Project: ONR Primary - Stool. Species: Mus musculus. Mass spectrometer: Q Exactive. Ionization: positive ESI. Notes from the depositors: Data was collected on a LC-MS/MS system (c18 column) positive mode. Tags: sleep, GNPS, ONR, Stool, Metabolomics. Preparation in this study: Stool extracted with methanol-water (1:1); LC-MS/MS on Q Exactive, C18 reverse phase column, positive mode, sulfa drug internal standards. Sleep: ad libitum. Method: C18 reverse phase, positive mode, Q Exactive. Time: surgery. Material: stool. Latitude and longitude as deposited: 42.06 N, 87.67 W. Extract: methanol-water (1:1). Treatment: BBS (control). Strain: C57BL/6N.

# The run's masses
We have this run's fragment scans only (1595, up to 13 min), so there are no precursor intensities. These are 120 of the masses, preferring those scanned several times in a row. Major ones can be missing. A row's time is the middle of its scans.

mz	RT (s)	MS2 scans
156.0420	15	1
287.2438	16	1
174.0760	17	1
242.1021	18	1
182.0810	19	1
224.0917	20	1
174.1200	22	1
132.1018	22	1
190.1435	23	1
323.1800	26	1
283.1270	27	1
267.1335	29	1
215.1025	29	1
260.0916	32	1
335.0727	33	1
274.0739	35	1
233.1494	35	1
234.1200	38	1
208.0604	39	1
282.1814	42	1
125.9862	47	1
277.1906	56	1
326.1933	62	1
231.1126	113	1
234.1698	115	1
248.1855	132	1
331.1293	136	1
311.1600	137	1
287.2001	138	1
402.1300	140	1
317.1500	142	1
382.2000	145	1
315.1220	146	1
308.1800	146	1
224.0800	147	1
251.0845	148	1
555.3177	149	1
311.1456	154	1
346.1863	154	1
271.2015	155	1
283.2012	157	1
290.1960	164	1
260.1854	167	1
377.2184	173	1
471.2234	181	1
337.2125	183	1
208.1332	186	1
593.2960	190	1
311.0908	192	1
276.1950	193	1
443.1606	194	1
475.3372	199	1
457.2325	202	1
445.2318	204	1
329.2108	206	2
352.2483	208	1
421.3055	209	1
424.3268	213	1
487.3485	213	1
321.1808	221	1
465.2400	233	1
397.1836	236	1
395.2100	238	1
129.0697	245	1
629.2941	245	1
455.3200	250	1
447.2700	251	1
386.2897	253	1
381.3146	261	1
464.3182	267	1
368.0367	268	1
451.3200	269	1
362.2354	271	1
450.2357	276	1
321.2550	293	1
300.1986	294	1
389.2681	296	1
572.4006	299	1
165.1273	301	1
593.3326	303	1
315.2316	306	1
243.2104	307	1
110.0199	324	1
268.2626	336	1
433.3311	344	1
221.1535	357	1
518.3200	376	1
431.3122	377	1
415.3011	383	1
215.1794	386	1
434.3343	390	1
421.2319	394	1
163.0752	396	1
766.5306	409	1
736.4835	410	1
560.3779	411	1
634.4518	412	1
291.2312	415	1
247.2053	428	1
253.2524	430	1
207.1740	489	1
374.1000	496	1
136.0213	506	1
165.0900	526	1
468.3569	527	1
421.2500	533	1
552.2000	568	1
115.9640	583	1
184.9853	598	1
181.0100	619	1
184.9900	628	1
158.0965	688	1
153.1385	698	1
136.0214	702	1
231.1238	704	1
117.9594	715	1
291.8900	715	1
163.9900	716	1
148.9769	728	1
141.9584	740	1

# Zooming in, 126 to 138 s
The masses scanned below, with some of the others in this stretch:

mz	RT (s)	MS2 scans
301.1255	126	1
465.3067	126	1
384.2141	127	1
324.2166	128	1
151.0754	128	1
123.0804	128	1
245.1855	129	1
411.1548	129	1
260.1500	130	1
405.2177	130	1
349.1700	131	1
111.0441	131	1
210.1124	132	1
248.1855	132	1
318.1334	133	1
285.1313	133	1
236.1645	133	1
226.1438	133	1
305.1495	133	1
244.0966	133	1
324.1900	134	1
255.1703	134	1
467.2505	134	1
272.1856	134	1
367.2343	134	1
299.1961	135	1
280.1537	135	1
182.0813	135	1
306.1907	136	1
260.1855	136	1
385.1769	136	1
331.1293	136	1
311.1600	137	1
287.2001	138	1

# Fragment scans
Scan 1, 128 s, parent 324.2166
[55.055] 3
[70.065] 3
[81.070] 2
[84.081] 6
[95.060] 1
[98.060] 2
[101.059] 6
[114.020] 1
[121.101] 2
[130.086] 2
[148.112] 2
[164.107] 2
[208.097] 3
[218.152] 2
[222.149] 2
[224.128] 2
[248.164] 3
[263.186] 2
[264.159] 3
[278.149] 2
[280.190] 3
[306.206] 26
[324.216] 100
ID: Composition C18H30NO4+; not identified further.
Peak formulas, by exact mass:
55.055 C4H7+
70.065 C4H8N+
81.070 C6H9+
84.081 C5H10N+
98.060 C5H8NO+
101.059 C5H9O2+
121.101 C9H13+
130.086 C6H12NO2+
148.112 C10H14N+
164.107 C10H14NO+
208.097 C11H14NO3+
222.149 C13H20NO2+
224.128 C12H18NO3+
248.164 C15H22NO2+ loss of C3H8O2
264.159 C15H22NO3+ loss of C3H8O
280.190 C16H26NO3+ loss of C2H4O
306.206 C18H28NO3+ loss of H2O
324.216 C18H30NO4+ precursor

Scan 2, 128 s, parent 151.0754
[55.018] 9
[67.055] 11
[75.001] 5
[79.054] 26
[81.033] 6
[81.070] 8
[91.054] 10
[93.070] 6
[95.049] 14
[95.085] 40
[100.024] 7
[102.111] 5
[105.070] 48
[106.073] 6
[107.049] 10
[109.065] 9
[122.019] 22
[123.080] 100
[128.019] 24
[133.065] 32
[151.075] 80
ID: Composition C9H11O2+; not identified further.
Peak formulas, by exact mass:
55.018 C3H3O+ loss of C6H8O
67.055 C5H7+ loss of C4H4O2
79.054 C6H7+ loss of C3H4O2
81.033 C5H5O+ loss of C4H6O
81.070 C6H9+ loss of C3H2O2
91.054 C7H7+ loss of C2H4O2
93.070 C7H9+ loss of C2H2O2
95.049 C6H7O+ loss of C3H4O
95.085 C7H11+ loss of C2O2
105.070 C8H9+ loss of CH2O2
107.049 C7H7O+ loss of C2H4O
109.065 C7H9O+ loss of C2H2O
123.080 C8H11O+ loss of CO
133.065 C9H9O+ loss of H2O
151.075 C9H11O2+ precursor
Chance of each structure for C9H12O3 [M+H-H2O]+:
4-(cyclopenten-1-yl)-4-oxobutanoic acid, O=C(O)CCC(=O)C1=CCCC1 (0.12)
3-(4-oxocyclohex-2-en-1-yl)propanoic acid, O=C(O)CCC1C=CC(=O)CC1 (0.08)
not listed (0.80)

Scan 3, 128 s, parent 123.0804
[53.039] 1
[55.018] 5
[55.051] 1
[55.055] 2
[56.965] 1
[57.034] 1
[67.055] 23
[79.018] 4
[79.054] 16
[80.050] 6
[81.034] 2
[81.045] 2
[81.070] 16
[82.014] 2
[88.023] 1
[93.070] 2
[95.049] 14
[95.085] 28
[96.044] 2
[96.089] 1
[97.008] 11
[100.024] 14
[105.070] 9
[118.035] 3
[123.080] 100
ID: Composition C8H11O+; not identified further.
Peak formulas, by exact mass:
53.039 C4H5+ loss of C4H6O
55.018 C3H3O+ loss of C5H8
55.055 C4H7+ loss of C4H4O
67.055 C5H7+ loss of C3H4O
79.018 C5H3O+ loss of C3H8
79.054 C6H7+ loss of C2H4O
81.034 C5H5O+ loss of C3H6
81.070 C6H9+ loss of C2H2O
93.070 C7H9+ loss of CH2O
95.049 C6H7O+ loss of C2H4
95.085 C7H11+ loss of CO
105.070 C8H9+ loss of H2O
123.080 C8H11O+ precursor

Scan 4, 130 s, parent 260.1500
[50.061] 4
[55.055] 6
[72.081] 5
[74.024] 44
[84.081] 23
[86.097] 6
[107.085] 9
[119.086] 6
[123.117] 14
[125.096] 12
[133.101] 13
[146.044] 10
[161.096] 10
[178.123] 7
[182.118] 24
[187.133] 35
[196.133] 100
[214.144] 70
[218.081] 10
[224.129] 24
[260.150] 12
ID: Likely formula C12H21NO5 ([M+H]+, ion C12H22NO5+).
Peak formulas, by exact mass:
55.055 C4H7+
72.081 C4H10N+
74.024 C2H4NO2+
84.081 C5H10N+
86.097 C5H12N+
107.085 C8H11+
119.086 C9H11+
123.117 C9H15+
125.096 C8H13O+
133.101 C10H13+
146.044 C5H8NO4+
161.096 C11H13O+
178.123 C11H16NO+
182.118 C10H16NO2+ loss of C2H6O3
187.133 C10H19O3+ loss of C2H3NO2
196.133 C11H18NO2+ loss of CH2O2 + H2O
214.144 C11H20NO3+ loss of CH2O2
260.150 C12H22NO5+ precursor

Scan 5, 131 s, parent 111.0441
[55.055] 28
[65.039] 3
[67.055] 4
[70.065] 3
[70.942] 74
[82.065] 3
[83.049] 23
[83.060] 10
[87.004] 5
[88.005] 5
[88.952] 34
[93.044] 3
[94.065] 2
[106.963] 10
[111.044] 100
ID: Likely formula C6H6O2 ([M+H]+, ion C6H7O2+).

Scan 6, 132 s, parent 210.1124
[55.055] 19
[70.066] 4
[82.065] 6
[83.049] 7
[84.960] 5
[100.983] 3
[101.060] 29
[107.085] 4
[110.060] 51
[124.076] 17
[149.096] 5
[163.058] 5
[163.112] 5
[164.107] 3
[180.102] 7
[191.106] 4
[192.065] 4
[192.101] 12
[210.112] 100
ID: Composition C11H16NO3+; not identified further.
Peak formulas, by exact mass:
55.055 C4H7+
70.066 C4H8N+
82.065 C5H8N+
83.049 C5H7O+
101.060 C5H9O2+
107.085 C8H11+
110.060 C6H8NO+
124.076 C7H10NO+ loss of C4H6O2
149.096 C10H13O+ loss of CH3NO2
164.107 C10H14NO+ loss of CH2O2
180.102 C10H14NO2+ loss of CH2O
192.101 C11H14NO2+ loss of H2O
210.112 C11H16NO3+ precursor

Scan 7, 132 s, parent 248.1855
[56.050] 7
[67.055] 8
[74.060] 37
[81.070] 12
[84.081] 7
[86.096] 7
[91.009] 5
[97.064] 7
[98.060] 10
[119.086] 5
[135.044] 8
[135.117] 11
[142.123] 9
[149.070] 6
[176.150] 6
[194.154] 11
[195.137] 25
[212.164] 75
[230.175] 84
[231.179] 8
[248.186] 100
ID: Likely formula C12H25NO4 ([M+H]+, ion C12H26NO4+).
Peak formulas, by exact mass:
56.050 C3H6N+
67.055 C5H7+
74.060 C3H8NO+
81.070 C6H9+
84.081 C5H10N+
86.096 C5H12N+
97.064 C6H9O+
98.060 C5H8NO+
119.086 C9H11+
135.117 C10H15+
142.123 C8H16NO+
194.154 C12H20NO+ loss of 3 H2O
195.137 C12H19O2+ loss of 2 H2O + NH3
212.164 C12H22NO2+ loss of 2 H2O
230.175 C12H24NO3+ loss of H2O
248.186 C12H26NO4+ precursor

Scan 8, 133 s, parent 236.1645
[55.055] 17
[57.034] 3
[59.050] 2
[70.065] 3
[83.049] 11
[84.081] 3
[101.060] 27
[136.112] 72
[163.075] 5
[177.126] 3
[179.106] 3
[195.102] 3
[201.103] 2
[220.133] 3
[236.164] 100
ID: Composition C14H22NO2+; not identified further.
Peak formulas, by exact mass:
55.055 C4H7+
70.065 C4H8N+
83.049 C5H7O+
84.081 C5H10N+
101.060 C5H9O2+
136.112 C9H14N+
163.075 C10H11O2+ loss of C4H11N
236.164 C14H22NO2+ precursor

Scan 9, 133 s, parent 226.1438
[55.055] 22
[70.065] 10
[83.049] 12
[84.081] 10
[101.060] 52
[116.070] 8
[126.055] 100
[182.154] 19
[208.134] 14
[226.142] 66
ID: Composition C12H20NO3+; not identified further.
Peak formulas, by exact mass:
55.055 C4H7+
70.065 C4H8N+
83.049 C5H7O+
84.081 C5H10N+
101.060 C5H9O2+
116.070 C5H10NO2+
126.055 C6H8NO2+
182.154 C11H20NO+ loss of CO2
226.142 C12H20NO3+ precursor

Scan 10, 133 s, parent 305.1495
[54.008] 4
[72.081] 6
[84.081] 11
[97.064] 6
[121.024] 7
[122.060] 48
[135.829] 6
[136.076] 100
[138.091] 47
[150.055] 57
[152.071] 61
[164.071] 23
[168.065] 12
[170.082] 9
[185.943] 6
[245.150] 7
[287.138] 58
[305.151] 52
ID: Likely formula C16H20N2O4 ([M+H]+, ion C16H21N2O4+).
Peak formulas, by exact mass:
72.081 C4H10N+
84.081 C5H10N+
97.064 C6H9O+
121.024 C2H5N2O4+
122.060 C7H8NO+
136.076 C8H10NO+
138.091 C8H12NO+
150.055 C8H8NO2+
152.071 C8H10NO2+
164.071 C9H10NO2+
168.065 C8H10NO3+
170.082 C8H12NO3+
287.138 C16H19N2O3+ loss of H2O
305.151 C16H21N2O4+ precursor

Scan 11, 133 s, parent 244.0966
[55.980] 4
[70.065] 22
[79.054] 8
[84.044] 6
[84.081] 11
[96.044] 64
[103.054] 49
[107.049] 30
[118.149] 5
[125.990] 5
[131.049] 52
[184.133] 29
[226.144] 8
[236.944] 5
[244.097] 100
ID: Composition C14H14NO3+; not identified further.
Peak formulas, by exact mass:
70.065 C4H8N+
79.054 C6H7+
84.044 C4H6NO+
96.044 C5H6NO+
103.054 C8H7+
107.049 C7H7O+
131.049 C9H7O+
244.097 C14H14NO3+ precursor

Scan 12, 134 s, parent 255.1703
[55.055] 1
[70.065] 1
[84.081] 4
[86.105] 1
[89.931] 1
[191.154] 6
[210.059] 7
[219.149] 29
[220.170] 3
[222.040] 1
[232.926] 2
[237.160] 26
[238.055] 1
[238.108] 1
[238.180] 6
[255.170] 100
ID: Composition C13H23N2O3+; not identified further.
Peak formulas, by exact mass:
55.055 C4H7+
70.065 C4H8N+
84.081 C5H10N+
191.154 C12H19N2+ loss of CH2O2 + H2O
219.149 C13H19N2O+ loss of 2 H2O
237.160 C13H21N2O2+ loss of H2O
255.170 C13H23N2O3+ precursor

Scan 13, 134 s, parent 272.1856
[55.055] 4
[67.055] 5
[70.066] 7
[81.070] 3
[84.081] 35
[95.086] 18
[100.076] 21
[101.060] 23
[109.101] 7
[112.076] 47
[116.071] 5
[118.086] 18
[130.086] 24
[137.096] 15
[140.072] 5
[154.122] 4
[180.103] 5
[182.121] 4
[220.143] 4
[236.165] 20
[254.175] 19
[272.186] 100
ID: Composition C14H26NO4+; not identified further.
Peak formulas, by exact mass:
55.055 C4H7+
67.055 C5H7+
70.066 C4H8N+
81.070 C6H9+
84.081 C5H10N+
95.086 C7H11+
100.076 C5H10NO+
101.060 C5H9O2+
109.101 C8H13+
112.076 C6H10NO+
116.071 C5H10NO2+
118.086 C5H12NO2+
130.086 C6H12NO2+
137.096 C9H13O+
154.122 C9H16NO+
236.165 C14H22NO2+ loss of 2 H2O
254.175 C14H24NO3+ loss of H2O
272.186 C14H26NO4+ precursor

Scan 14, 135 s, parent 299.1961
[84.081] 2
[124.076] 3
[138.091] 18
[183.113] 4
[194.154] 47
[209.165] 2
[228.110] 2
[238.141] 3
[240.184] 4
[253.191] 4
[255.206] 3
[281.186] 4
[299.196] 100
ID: Tentative composition C15H27N2O4+.
Peak formulas, by exact mass:
84.081 C5H10N+
124.076 C7H10NO+
138.091 C8H12NO+
183.113 C9H15N2O2+
194.154 C12H20NO+
253.191 C14H25N2O2+ loss of CH2O2
255.206 C14H27N2O2+ loss of CO2
281.186 C15H25N2O3+ loss of H2O
299.196 C15H27N2O4+ precursor

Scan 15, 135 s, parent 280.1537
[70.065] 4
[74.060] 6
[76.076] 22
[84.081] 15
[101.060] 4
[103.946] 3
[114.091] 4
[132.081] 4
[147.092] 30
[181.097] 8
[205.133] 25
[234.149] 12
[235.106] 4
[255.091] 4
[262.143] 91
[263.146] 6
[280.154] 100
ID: Composition C15H22NO4+; not identified further.
Peak formulas, by exact mass:
70.065 C4H8N+
74.060 C3H8NO+
76.076 C3H10NO+
84.081 C5H10N+
101.060 C5H9O2+
114.091 C6H12NO+
132.081 C9H10N+
234.149 C14H20NO2+ loss of CH2O2
262.143 C15H20NO3+ loss of H2O
280.154 C15H22NO4+ precursor

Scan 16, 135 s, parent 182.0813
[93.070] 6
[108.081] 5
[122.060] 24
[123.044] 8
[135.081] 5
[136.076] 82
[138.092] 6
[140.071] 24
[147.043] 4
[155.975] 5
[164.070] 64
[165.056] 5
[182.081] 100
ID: Likely formula C9H11NO3 ([M+H]+, ion C9H12NO3+).
Peak formulas, by exact mass:
93.070 C7H9+ loss of C2H3NO3
108.081 C7H10N+ loss of C2H2O3
122.060 C7H8NO+ loss of C2H4O2
123.044 C7H7O2+ loss of C2H5NO
136.076 C8H10NO+ loss of CH2O2
138.092 C8H12NO+ loss of CO2
140.071 C7H10NO2+ loss of C2H2O
147.043 C9H7O2+ loss of H2O + NH3
164.070 C9H10NO2+ loss of H2O
165.056 C9H9O3+ loss of NH3
182.081 C9H12NO3+ precursor

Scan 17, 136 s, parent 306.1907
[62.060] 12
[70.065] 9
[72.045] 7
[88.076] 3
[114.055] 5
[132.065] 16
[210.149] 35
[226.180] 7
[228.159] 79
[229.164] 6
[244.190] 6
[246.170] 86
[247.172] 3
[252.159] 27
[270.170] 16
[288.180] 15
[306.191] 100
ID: Likely formula C14H27NO6 ([M+H]+, ion C14H28NO6+).
Peak formulas, by exact mass:
62.060 C2H8NO+
70.065 C4H8N+
72.045 C3H6NO+
114.055 C5H8NO2+
132.065 C5H10NO3+
210.149 C12H20NO2+
226.180 C13H24NO2+ loss of CH4O4
228.159 C12H22NO3+ loss of C2H6O3
244.190 C13H26NO3+ loss of CH2O3
246.170 C12H24NO4+ loss of C2H4O2
252.159 C14H22NO3+ loss of 3 H2O
270.170 C14H24NO4+ loss of 2 H2O
288.180 C14H26NO5+ loss of H2O
306.191 C14H28NO6+ precursor

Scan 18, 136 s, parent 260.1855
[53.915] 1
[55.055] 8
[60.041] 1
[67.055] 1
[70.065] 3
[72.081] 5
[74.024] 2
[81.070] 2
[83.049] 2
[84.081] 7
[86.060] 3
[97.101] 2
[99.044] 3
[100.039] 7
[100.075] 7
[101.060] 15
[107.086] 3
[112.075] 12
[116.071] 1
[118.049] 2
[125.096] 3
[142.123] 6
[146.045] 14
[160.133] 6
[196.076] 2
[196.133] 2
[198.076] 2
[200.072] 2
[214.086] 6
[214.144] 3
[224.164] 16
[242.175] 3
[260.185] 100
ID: Composition C13H26NO4+; not identified further.
Peak formulas, by exact mass:
55.055 C4H7+
67.055 C5H7+
70.065 C4H8N+
72.081 C4H10N+
74.024 C2H4NO2+
81.070 C6H9+
83.049 C5H7O+
84.081 C5H10N+
86.060 C4H8NO+
97.101 C7H13+
99.044 C5H7O2+
100.039 C4H6NO2+
100.075 C5H10NO+
101.060 C5H9O2+
107.086 C8H11+
112.075 C6H10NO+
116.071 C5H10NO2+
118.049 C4H8NO3+
125.096 C8H13O+
142.123 C8H16NO+
146.045 C5H8NO4+
160.133 C8H18NO2+
196.133 C11H18NO2+
214.144 C11H20NO3+ loss of C2H6O
224.164 C13H22NO2+ loss of 2 H2O
242.175 C13H24NO3+ loss of H2O
260.185 C13H26NO4+ precursor

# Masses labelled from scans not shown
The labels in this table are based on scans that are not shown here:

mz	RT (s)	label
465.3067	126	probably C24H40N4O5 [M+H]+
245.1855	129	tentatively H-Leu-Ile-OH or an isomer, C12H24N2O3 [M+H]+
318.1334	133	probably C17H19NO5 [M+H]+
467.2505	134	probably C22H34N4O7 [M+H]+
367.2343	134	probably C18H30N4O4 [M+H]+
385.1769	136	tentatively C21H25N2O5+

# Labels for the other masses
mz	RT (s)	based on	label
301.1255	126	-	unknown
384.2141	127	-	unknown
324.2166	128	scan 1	C18H30NO4+
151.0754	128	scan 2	C9H11O2+
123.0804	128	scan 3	C8H11O+
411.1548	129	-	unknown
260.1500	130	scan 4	probably C12H21NO5 [M+H]+
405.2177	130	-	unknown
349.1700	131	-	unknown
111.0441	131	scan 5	probably C6H6O2 [M+H]+
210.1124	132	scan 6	C11H16NO3+
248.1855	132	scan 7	probably C12H25NO4 [M+H]+
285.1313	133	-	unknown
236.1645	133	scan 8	C14H22NO2+
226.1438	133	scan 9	C12H20NO3+
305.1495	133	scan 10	probably C16H20N2O4 [M+H]+
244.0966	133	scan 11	C14H14NO3+
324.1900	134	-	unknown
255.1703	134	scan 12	C13H23N2O3+
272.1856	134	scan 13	C14H26NO4+
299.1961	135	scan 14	tentatively C15H27N2O4+
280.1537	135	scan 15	C15H22NO4+
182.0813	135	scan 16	probably C9H11NO3 [M+H]+
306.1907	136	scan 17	probably C14H27NO6 [M+H]+
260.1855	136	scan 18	C13H26NO4+
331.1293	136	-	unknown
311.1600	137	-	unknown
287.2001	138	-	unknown